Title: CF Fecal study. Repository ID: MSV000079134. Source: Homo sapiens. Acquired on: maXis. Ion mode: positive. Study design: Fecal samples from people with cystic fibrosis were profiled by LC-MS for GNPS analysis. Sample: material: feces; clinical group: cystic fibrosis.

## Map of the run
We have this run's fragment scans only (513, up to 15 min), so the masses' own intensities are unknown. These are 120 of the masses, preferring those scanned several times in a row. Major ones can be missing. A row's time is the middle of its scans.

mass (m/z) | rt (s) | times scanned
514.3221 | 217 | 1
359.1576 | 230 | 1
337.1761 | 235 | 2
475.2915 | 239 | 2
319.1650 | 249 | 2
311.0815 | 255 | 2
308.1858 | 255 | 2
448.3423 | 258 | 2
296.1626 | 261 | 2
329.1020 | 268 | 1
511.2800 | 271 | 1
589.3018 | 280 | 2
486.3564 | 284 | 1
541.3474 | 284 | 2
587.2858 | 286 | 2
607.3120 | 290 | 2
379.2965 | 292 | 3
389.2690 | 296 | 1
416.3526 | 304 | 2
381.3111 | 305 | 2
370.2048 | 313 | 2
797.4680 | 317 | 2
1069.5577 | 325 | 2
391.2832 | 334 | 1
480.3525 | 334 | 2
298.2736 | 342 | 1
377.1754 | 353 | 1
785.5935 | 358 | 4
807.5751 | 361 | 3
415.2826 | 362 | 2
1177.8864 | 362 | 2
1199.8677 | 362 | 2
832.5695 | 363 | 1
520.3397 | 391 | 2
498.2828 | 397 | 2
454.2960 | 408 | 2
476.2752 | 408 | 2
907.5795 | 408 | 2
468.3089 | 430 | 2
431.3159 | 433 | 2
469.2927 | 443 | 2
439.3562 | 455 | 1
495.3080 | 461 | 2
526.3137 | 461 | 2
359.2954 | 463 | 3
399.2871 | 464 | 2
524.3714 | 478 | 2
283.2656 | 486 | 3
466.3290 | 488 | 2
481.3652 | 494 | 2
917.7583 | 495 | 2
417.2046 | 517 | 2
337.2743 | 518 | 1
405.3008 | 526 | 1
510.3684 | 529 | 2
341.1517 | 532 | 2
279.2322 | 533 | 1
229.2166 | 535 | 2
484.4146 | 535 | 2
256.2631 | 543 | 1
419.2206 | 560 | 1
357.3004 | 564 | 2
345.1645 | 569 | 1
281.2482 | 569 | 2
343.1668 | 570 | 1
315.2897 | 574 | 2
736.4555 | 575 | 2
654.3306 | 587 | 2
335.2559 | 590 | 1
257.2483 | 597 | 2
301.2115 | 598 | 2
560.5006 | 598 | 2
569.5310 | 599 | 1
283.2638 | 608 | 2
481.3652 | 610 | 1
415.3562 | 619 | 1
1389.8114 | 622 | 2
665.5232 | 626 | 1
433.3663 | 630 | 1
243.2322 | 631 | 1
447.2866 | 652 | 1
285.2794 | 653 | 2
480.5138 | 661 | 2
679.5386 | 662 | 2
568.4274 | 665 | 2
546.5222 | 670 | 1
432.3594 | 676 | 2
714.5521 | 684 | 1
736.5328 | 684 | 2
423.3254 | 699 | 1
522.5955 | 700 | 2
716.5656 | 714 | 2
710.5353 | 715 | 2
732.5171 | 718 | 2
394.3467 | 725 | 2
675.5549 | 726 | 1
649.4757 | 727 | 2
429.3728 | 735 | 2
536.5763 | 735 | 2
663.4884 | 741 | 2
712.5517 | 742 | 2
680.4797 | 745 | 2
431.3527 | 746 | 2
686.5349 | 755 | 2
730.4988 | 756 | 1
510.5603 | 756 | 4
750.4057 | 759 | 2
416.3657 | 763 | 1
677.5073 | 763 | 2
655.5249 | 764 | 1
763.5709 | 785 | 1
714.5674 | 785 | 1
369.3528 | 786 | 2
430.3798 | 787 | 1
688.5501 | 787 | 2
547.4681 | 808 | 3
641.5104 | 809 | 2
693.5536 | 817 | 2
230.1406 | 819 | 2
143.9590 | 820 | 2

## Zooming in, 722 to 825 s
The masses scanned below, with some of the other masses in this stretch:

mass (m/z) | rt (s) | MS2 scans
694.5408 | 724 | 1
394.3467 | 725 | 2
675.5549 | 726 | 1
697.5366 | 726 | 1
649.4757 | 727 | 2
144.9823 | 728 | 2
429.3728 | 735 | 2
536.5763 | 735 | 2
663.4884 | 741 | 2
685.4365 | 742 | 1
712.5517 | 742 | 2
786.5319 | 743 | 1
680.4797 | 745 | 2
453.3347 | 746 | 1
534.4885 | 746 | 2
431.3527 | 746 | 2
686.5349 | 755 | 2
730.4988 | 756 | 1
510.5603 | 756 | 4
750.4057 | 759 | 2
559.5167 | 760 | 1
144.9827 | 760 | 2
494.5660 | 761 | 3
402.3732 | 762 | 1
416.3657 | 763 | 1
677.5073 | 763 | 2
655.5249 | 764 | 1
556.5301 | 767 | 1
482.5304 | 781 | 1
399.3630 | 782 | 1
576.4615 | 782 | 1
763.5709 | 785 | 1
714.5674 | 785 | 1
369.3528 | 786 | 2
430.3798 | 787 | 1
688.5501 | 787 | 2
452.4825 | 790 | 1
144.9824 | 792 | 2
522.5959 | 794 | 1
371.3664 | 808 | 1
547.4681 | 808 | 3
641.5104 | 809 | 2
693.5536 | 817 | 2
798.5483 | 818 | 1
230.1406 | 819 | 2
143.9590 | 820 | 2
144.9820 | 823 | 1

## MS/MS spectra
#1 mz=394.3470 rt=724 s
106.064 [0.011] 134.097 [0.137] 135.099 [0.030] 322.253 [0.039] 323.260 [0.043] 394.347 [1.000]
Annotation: [M+H]+ of C28H43N, probably DODPA, CC(C)(C)CC(C)(C)c1ccc(Nc2ccc(C(C)(C)CC(C)(C)C)cc2)cc1. Estimated probability 0.71. Class: Benzene and substituted derivatives.
Chance of each structure for C28H43N [M+H]+:
  0.71 DODPA, CC(C)(C)CC(C)(C)c1ccc(Nc2ccc(C(C)(C)CC(C)(C)C)cc2)cc1
  0.12 CCCCCC(C)(C)c1ccc(Nc2ccc(C(C)(C)CCCCC)cc2)cc1
  0.04 CCC(C)(C)C(C)(C)c1ccc(Nc2ccc(C(C)(C)C(C)(C)CC)cc2)cc1
  0.13 none of these
Peaks:
  m/z 394.347 C28H44N+ (precursor)
  m/z 323.260 C23H33N+•
  m/z 322.253 C23H32N+ (*C(C)(C)c1ccc(Nc2ccc(C(C)(C)CC(C)(C)C)cc2)cc1)
  m/z 134.097 C9H12N+

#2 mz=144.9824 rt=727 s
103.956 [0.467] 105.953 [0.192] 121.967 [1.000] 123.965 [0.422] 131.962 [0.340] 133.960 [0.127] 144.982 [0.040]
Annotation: Likely inorganic or metal-containing ion. Estimated probability 0.80.

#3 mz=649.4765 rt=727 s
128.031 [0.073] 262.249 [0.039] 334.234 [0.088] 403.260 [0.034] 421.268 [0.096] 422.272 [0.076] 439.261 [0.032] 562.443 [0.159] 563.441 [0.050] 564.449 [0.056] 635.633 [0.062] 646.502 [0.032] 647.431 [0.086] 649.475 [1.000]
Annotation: Ion C35H66N2NaO7+, likely [M+Na]+ of C35H66N2O7; structure open. Estimated probability 0.93. Class: Carboxylic acids and derivatives.
Chance of each structure for C35H66N2O7 [M+Na]+:
  0.15 NAGlySer 14:0/16:0, CCCCCCCCCCCCCC(=O)OC(CCCCCCCC)CCCCCCC(=O)NCC(=O)NC(CO)C(=O)O
  0.07 CC(C)CCCCCCCCCCC(=O)OC(CCCCCCCCCCC(C)C)CC(=O)NCC(=O)NC(CO)C(=O)O (in silico)
  0.05 CCCCCCCCCCCCCC(=O)OC(CCCCCCCCCCCCC)CC(=O)NCC(=O)NC(CO)C(=O)O (in silico)
  0.73 none of these
Peaks:
  m/z 649.475 C35H66N2NaO7+ (precursor)
  m/z 562.443 C32H61NNaO5+ (C3H5NO2 lost)
  m/z 421.268 C21H38N2NaO5+
  m/z 334.234 C18H33NNaO3+
  m/z 128.031 C3H7NNaO3+

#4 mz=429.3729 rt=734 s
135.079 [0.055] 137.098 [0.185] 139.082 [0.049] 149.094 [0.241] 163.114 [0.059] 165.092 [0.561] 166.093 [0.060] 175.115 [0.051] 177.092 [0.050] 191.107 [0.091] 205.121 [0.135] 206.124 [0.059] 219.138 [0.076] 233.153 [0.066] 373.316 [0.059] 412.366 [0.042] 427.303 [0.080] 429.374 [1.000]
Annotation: Composition C29H49O2+; not identified further. This scan alone may not settle the call.

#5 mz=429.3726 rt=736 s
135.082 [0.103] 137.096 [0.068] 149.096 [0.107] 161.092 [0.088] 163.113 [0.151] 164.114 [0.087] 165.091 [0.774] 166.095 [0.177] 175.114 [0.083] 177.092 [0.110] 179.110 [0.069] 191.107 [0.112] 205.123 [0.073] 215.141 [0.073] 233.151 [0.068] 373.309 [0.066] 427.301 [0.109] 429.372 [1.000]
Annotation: Composition C29H49O2+; not identified further. Estimated probability 0.99.
Peaks:
  m/z 429.372 C29H49O2+ (precursor)
  m/z 373.309 C25H41O2+ (C4H8 lost)
  m/z 205.123 C13H17O2+
  m/z 191.107 C12H15O2+
  m/z 177.092 C11H13O2+
  m/z 165.091 C10H13O2+
  m/z 163.113 C11H15O+
  m/z 149.096 C10H13O+
  m/z 137.096 C9H13O+

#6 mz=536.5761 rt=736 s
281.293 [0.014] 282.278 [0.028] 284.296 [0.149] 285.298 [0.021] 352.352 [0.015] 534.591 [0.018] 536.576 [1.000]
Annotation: [M+H]+ of C36H73NO; a weak lead is N-octadecyloctadecanamide, CCCCCCCCCCCCCCCCCCNC(=O)CCCCCCCCCCCCCCCCC or something close to it. This scan alone may not settle the call. Estimated probability 0.51.
Peaks:
  m/z 536.576 C36H74NO+ (precursor)
  m/z 284.296 C18H38NO+

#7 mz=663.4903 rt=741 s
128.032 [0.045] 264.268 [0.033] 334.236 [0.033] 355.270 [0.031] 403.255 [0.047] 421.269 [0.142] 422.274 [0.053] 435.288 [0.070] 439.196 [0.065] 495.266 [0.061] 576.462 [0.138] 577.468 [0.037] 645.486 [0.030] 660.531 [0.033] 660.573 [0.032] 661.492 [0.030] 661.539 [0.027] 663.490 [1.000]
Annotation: [M+Na]+ of C36H68N2O7; a weak lead is Topostin D (D640), CCCCCCCCCCCCCC(CC(=O)NCC(=O)NC(CO)C(=O)O)OC(=O)CCCCCCCCCCCC(C)C or something close to it. Estimated probability 0.52. Class: Carboxylic acids and derivatives.
Peaks:
  m/z 663.490 C36H68N2NaO7+ (precursor)
  m/z 421.269 C21H38N2NaO5+
  m/z 403.255 C21H36N2NaO4+
  m/z 334.236 C18H33NNaO3+
  m/z 128.032 C3H7NNaO3+

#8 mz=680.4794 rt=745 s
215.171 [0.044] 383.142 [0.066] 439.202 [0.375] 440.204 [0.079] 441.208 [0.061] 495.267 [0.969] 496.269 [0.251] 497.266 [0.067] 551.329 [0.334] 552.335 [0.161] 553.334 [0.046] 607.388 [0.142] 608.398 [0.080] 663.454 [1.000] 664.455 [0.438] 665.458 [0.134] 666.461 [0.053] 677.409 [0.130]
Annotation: [M+NH4]+ of C42H63O4P, probably Tris(2,4-di-tert-butylphenyl)phosphate, CC(C)(C)c1ccc(OP(=O)(Oc2ccc(C(C)(C)C)cc2C(C)(C)C)Oc2ccc(C(C)(C)C)cc2C(C)(C)C)c(C(C)(C)C)c1. Estimated probability 0.79. Class: Organic phosphoric acids and derivatives.
Chance of each structure for C42H63O4P [M+NH4]+:
  0.79 Tris(2,4-di-tert-butylphenyl)phosphate, CC(C)(C)c1ccc(OP(=O)(Oc2ccc(C(C)(C)C)cc2C(C)(C)C)Oc2ccc(C(C)(C)C)cc2C(C)(C)C)c(C(C)(C)C)c1
  0.21 none of these
Peaks:
  m/z 663.454 C42H64O4P+ (NH3 lost)
  m/z 551.329 C34H48O4P+
  m/z 495.267 C30H40O4P+
  m/z 439.202 C26H32O4P+
  m/z 383.142 C22H24O4P+

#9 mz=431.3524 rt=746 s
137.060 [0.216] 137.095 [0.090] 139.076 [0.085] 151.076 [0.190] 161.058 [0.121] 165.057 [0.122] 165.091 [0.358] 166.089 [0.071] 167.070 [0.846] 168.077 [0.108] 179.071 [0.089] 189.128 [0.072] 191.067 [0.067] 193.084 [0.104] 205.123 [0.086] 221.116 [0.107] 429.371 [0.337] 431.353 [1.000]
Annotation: Composition C28H47O3+; not identified further. Estimated probability 0.97.
Peaks:
  m/z 431.353 C28H47O3+ (precursor)
  m/z 221.116 C13H17O3+
  m/z 205.123 C13H17O2+
  m/z 189.128 C13H17O+
  m/z 179.071 C10H11O3+
  m/z 167.070 C9H11O3+
  m/z 165.091 C10H13O2+
  m/z 151.076 C9H11O2+
  m/z 139.076 C8H11O2+
  m/z 137.095 C9H13O+
  m/z 137.060 C8H9O2+

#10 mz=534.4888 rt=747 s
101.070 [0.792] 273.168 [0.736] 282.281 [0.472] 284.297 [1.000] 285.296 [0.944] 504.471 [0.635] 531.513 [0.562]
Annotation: Ion formula probably C34H64NO3+. Some main peaks are unassigned, so the spectrum may be mixed.

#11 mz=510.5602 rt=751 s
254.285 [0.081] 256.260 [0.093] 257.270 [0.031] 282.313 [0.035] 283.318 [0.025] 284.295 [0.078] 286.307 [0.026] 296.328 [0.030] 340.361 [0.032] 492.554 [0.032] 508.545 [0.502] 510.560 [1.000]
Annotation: Composition C34H72NO+; not identified further.

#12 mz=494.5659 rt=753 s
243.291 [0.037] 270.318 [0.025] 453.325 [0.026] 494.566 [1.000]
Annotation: Ion formula probably C34H72N+.

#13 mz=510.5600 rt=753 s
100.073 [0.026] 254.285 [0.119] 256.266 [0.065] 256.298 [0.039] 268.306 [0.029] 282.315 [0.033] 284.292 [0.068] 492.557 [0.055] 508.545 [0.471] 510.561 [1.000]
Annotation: Ion formula probably C34H72NO+. This scan alone may not settle the call.

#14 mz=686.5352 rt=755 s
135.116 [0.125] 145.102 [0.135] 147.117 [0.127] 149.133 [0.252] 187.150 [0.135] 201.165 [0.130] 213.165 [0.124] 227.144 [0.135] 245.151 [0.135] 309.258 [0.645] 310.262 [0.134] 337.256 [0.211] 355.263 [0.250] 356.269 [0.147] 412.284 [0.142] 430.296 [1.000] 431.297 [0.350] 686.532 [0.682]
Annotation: Ion C42H72NO6+, likely [M+H]+ of C42H71NO6; structure open. Estimated probability 0.93.
Chance of each structure for C42H71NO6 [M+H]+:
  0.21 CCCCCCCCCCCCCCCC(=O)OC1CCC2(C)C(CCC3C2CC(=O)C2(C)C(C(C)CCC(=O)NCC(=O)O)CCC32)C1 (in silico)
  0.79 none of these
Peaks:
  m/z 686.532 C42H72NO6+ (precursor)
  m/z 430.296 C26H40NO4+
  m/z 412.284 C26H38NO3+
  m/z 355.263 C24H35O2+
  m/z 309.258 C23H33+
  m/z 227.144 C16H19O+
  m/z 213.165 C16H21+
  m/z 149.133 C11H17+
  m/z 147.117 C11H15+
  m/z 145.102 C11H13+

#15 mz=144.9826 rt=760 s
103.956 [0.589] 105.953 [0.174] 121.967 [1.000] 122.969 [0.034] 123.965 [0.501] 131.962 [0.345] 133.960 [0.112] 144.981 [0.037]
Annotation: Likely inorganic or metal-containing ion. Estimated probability 0.80.

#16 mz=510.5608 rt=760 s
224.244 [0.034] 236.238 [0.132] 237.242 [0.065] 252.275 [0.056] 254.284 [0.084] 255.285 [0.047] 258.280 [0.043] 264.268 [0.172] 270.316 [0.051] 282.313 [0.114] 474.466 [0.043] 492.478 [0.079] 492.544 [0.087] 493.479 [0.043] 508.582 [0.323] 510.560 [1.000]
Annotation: Ion formula probably C34H72NO+. This scan alone may not settle the call.

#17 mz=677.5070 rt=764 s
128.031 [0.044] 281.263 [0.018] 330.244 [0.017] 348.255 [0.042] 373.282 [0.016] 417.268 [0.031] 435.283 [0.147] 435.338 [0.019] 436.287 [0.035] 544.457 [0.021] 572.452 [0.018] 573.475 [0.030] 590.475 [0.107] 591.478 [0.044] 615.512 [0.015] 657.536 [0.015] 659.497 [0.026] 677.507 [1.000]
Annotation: Ion C37H70N2NaO7+, likely [M+Na]+ of C37H70N2O7; structure open. Estimated probability 0.96. Class: Carboxylic acids and derivatives.
Chance of each structure for C37H70N2O7 [M+Na]+:
  0.48 CC(C)CCCCCCCCCCCC(=O)OC(CCCCCCCCCCCC(C)C)CC(=O)NCC(=O)NC(CO)C(=O)O
  0.07 NAGlySer 15:0/17:0, CCCCCCCCCCCCCCC(=O)OC(CCCCCCCC)CCCCCCCC(=O)NCC(=O)NC(CO)C(=O)O
  0.05 CCCC(C)CCCCCCCCCC(CC(=O)NCC(=O)NC(CO)C(=O)O)OC(=O)CCCCCCCCCCCC(C)C
  0.40 none of these
Peaks:
  m/z 677.507 C37H70N2NaO7+ (precursor)
  m/z 659.497 C37H68N2NaO6+ (H2O lost)
  m/z 573.475 C33H65O7+
  m/z 544.457 C31H62NO6+
  m/z 435.283 C22H40N2NaO5+
  m/z 373.282 C21H38N2NaO2+
  m/z 348.255 C21H34NO3+
  m/z 330.244 C21H32NO2+

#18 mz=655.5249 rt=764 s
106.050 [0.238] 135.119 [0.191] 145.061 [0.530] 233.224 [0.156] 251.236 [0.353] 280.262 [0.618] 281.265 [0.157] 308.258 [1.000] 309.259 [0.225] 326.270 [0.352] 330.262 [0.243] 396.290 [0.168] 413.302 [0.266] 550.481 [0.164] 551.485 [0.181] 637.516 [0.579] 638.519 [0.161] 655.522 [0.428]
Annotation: Appears at about the same time as scan 17, and together they fit one molecule, C37H70N2O7, as [M+Na]+ there and [M+H]+ here. So this ion is probably C37H71N2O7+.
Chance of each structure for C37H70N2O7 [M+H]+:
  0.49 CC(C)CCCCCCCCCCCC(=O)OC(CCCCCCCCCCCC(C)C)CC(=O)NCC(=O)NC(CO)C(=O)O
  0.05 NAGlySer 15:0/17:0, CCCCCCCCCCCCCCC(=O)OC(CCCCCCCC)CCCCCCCC(=O)NCC(=O)NC(CO)C(=O)O
  0.46 none of these
Peaks:
  m/z 655.522 C37H71N2O7+ (precursor)
  m/z 637.516 C37H69N2O6+ (H2O lost)
  m/z 550.481 C34H64NO4+
  m/z 413.302 C22H41N2O5+
  m/z 326.270 C19H36NO3+
  m/z 308.258 C19H34NO2+
  m/z 251.236 C17H31O+
  m/z 233.224 C12H29N2O2+
  m/z 145.061 C5H9N2O3+
  m/z 106.050 C3H8NO3+

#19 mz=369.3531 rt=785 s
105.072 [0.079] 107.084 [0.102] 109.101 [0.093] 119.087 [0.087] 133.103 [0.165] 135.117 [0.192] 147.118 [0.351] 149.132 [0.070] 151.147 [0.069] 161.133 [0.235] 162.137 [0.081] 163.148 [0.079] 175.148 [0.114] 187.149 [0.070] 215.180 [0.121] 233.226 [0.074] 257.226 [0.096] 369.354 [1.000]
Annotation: Composition C27H45+; not identified further. Estimated probability 1.00.
Peaks:
  m/z 369.354 C27H45+ (precursor)
  m/z 257.226 C19H29+
  m/z 233.226 C17H29+
  m/z 215.180 C16H23+
  m/z 187.149 C14H19+
  m/z 175.148 C13H19+
  m/z 163.148 C12H19+
  m/z 161.133 C12H17+
  m/z 151.147 C11H19+
  m/z 147.118 C11H15+
  m/z 135.117 C10H15+
  m/z 109.101 C8H13+

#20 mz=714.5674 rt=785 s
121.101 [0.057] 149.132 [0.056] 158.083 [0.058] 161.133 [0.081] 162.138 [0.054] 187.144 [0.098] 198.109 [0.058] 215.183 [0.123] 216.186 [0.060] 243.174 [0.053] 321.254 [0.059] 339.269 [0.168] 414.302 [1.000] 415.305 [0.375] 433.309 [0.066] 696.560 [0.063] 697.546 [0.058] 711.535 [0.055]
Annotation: Ion C44H76NO6+, likely [M+H]+ of C44H75NO6; structure open. Estimated probability 0.92. Class: Steroids and steroid derivatives.
Chance of each structure for C44H75NO6 [M+H]+:
  0.10 CCCCCCCCC=CCCCCCCCC(=O)OC1CCC2(C)C(CCC3C2CC(O)C2(C)C(C(C)CCC(=O)NCC(=O)O)CCC32)C1 (in silico)
  0.03 CCCCCCCCC=CCCCCCCCC(=O)OC1CC2C(CCC3CC(O)CCC32C)C2CCC(C(C)CCC(=O)NCC(=O)O)C12C (in silico)
  0.87 none of these
Peaks:
  m/z 696.560 C44H74NO5+ (H2O lost)
  m/z 414.302 C26H40NO3+
  m/z 339.269 C24H35O+
  m/z 243.174 C17H23O+
  m/z 161.133 C12H17+
  m/z 149.132 C11H17+
  m/z 121.101 C9H13+

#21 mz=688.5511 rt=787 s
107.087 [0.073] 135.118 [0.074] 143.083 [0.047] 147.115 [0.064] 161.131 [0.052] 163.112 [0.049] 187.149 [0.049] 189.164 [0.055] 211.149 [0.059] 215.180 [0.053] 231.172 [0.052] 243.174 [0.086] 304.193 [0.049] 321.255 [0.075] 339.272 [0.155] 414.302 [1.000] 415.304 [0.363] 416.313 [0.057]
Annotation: [M+H]+ of C42H73NO6; a weak lead is CCCCCCCCCCCCCCCC(=O)OC1CCC2(C)C(CCC3C2CC(O)C2(C)C(C(C)CCC(=O)NCC(=O)O)CCC32)C1 or something close to it. Estimated probability 0.52. Class: Steroids and steroid derivatives.
Chance of each structure for C42H73NO6 [M+H]+:
  0.45 CCCCCCCCCCCCCCCC(=O)OC1CCC2(C)C(CCC3C2CC(O)C2(C)C(C(C)CCC(=O)NCC(=O)O)CCC32)C1
  0.55 none of these
Peaks:
  m/z 414.302 C26H40NO3+
  m/z 243.174 C17H23O+
  m/z 215.180 C16H23+
  m/z 211.149 C16H19+
  m/z 189.164 C14H21+
  m/z 187.149 C14H19+
  m/z 163.112 C11H15O+
  m/z 107.087 C8H11+

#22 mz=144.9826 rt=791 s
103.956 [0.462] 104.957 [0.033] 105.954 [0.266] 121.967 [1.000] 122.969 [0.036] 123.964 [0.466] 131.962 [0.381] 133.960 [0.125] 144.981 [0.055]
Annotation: Likely inorganic or metal-containing ion. Estimated probability 0.80.

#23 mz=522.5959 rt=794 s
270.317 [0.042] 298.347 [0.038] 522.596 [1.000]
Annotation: Composition C36H76N+; not identified further. Estimated probability 1.00. Class: Organonitrogen compounds.
Peaks:
  m/z 522.596 C36H76N+ (precursor)
  m/z 298.347 C20H44N+
  m/z 270.317 C18H40N+

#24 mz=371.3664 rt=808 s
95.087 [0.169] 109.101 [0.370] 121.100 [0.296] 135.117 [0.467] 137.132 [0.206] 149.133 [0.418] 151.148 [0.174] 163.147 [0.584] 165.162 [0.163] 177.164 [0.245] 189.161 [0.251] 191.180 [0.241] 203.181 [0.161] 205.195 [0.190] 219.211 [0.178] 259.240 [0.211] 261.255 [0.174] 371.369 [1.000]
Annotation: Composition C27H47+; not identified further.

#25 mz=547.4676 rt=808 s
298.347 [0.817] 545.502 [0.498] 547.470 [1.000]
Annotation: Ion formula probably C33H64NaO4+. Another ion of the same compound would help confirm this. Some main peaks are unassigned, so the spectrum may be mixed.

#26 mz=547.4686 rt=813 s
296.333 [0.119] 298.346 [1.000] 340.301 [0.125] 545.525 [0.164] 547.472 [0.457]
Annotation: Ion formula probably C33H64NaO4+. Another ion of the same compound would help confirm this. Some main peaks are unassigned, so the spectrum may be mixed.

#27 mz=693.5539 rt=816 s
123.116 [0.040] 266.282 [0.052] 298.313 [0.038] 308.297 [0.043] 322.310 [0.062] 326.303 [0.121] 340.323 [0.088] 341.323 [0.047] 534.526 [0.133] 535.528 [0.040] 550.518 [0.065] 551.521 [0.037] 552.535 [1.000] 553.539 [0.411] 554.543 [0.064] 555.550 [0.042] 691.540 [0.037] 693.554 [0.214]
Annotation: Probably PE-Cer 35:0;O3, C37H77N2O7P, as [M+H]+. Estimated probability 0.89.
Peaks:
  m/z 693.554 C37H78N2O7P+ (precursor)
  m/z 552.535 C35H70NO3+
  m/z 550.518 C35H68NO3+
  m/z 534.526 C35H68NO2+
  m/z 340.323 C21H42NO2+
  m/z 322.310 C21H40NO+
  m/z 308.297 C20H38NO+
  m/z 123.116 C9H15+

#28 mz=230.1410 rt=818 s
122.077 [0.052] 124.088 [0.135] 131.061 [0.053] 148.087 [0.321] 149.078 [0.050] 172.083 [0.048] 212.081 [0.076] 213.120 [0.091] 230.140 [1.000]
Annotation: Composition C12H16N5+; not identified further. This scan alone may not settle the call.

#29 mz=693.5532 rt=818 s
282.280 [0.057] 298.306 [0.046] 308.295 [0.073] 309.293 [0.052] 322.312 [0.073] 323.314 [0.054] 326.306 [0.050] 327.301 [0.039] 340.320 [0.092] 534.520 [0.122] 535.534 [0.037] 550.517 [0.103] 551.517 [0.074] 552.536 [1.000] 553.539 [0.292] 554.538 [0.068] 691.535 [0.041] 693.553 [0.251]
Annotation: Probably PE-Cer 35:0;O3, C37H77N2O7P, as [M+H]+. Estimated probability 0.89.
Peaks:
  m/z 693.553 C37H78N2O7P+ (precursor)
  m/z 552.536 C35H70NO3+
  m/z 551.517 C34H67N2O3+
  m/z 550.517 C35H68NO3+
  m/z 340.320 C21H42NO2+
  m/z 326.306 C20H40NO2+
  m/z 322.312 C21H40NO+
  m/z 308.295 C20H38NO+
  m/z 282.280 C18H36NO+

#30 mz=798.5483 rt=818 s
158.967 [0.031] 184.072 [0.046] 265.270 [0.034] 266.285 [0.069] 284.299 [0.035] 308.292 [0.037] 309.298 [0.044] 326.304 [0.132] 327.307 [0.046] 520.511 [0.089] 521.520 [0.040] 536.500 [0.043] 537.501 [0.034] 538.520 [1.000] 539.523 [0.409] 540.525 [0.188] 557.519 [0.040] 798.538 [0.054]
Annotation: Ion C40H81NO12P+, likely [M+H]+ of C40H80NO12P; structure open. Estimated probability 0.94. Class: Sphingolipids.
Peaks:
  m/z 538.520 C34H68NO3+
  m/z 520.511 C34H66NO2+
  m/z 326.304 C20H40NO2+
  m/z 266.285 C18H36N+

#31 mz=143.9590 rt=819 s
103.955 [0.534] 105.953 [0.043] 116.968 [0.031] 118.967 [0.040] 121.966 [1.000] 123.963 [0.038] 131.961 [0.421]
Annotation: Likely inorganic or metal-containing ion. Estimated probability 0.80.

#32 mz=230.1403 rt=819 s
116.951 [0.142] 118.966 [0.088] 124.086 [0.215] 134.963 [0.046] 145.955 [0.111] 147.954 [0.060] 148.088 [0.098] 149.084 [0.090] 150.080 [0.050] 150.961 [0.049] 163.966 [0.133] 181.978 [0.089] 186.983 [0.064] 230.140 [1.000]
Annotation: Composition C12H16N5+; not identified further. This scan alone may not settle the call.

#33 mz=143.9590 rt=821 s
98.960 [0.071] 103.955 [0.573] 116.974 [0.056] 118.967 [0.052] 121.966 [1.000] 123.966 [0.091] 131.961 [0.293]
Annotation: Likely inorganic or metal-containing ion. Estimated probability 0.80.

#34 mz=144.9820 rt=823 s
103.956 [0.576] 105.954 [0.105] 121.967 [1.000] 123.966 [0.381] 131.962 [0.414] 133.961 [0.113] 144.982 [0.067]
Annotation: Likely inorganic or metal-containing ion. Estimated probability 0.80.

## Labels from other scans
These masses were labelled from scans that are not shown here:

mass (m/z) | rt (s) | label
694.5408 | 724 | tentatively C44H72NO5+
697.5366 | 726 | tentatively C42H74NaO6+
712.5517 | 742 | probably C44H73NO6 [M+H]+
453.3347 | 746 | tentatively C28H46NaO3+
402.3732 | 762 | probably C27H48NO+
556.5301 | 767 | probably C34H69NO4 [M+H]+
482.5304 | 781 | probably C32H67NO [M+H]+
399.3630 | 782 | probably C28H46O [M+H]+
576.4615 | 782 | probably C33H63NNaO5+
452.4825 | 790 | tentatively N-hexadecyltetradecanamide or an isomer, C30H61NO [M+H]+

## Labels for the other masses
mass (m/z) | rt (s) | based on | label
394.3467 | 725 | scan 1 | likely DODPA, C28H43N [M+H]+, usually a lab contaminant
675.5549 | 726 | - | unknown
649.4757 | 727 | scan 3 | probably C35H66N2O7 [M+Na]+
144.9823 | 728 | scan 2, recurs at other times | probably an inorganic or metal-containing ion (perhaps background, or a peak's tail)
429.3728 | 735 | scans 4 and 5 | probably C29H49O2+
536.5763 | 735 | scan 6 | tentatively N-octadecyloctadecanamide or an isomer, C36H73NO [M+H]+, usually a lab contaminant
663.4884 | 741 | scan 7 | tentatively Topostin D (D640) or an isomer, C36H68N2O7 [M+Na]+
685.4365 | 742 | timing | probably [M+Na]+ of the molecule that gives 680.4797 (likely Tris(2,4-di-tert-butylphenyl)phosphate), usually a lab contaminant
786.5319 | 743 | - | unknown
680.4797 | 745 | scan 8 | likely Tris(2,4-di-tert-butylphenyl)phosphate, C42H63O4P [M+NH4]+, usually a lab contaminant
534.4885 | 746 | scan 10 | tentatively C34H64NO3+ (the spectrum may be mixed)
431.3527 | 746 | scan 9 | C28H47O3+
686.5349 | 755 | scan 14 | probably C42H71NO6 [M+H]+
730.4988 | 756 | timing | probably [M+2Na-H]+ of the molecule that gives 686.5349 (C42H71NO6)
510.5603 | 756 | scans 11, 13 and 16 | probably C34H72NO+
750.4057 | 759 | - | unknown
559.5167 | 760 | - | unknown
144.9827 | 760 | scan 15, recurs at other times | probably an inorganic or metal-containing ion (perhaps background, or a peak's tail)
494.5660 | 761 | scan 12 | tentatively C34H72N+
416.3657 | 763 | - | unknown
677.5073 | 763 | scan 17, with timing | probably [M+Na]+ of the molecule that gives 655.5249 (C37H70N2O7)
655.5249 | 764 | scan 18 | probably C37H70N2O7 [M+H]+
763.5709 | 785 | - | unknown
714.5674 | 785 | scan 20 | probably C44H75NO6 [M+H]+
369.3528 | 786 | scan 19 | C27H45+
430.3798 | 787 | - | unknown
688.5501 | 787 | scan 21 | tentatively CCCCCCCCCCCCCCCC(=O)OC1CCC2(C)C(CCC3C2CC(O)C2(C)C(C(C)CCC(=O)NCC(=O)O)CCC32)C1 or an isomer, C42H73NO6 [M+H]+
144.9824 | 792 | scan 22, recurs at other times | probably an inorganic or metal-containing ion (perhaps background, or a peak's tail)
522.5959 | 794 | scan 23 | C36H76N+
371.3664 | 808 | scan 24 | probably C27H47+
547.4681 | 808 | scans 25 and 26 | tentatively C33H64NaO4+ (the spectrum may be mixed)
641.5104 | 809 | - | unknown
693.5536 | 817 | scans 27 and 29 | likely PE-Cer 35:0;O3, C37H77N2O7P [M+H]+
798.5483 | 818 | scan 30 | probably C40H80NO12P [M+H]+
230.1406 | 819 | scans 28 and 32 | probably C12H16N5+
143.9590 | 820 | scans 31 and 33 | probably an inorganic or metal-containing ion
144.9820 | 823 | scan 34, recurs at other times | probably an inorganic or metal-containing ion (perhaps background, or a peak's tail)

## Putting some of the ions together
- At 745 s, 2 masses probably come from one molecule, likely Tris(2,4-di-tert-butylphenyl)phosphate (C42H63O4P), usually a lab contaminant: 680.4797 [M+NH4]+ and 685.4365 [M+Na]+.
- At 755 s, 2 masses probably come from one molecule, C42H71NO6: 686.5349 [M+H]+ and 730.4988 [M+2Na-H]+.
- At 764 s, 2 masses probably come from one molecule, C37H70N2O7: 655.5249 [M+H]+ and 677.5073 [M+Na]+.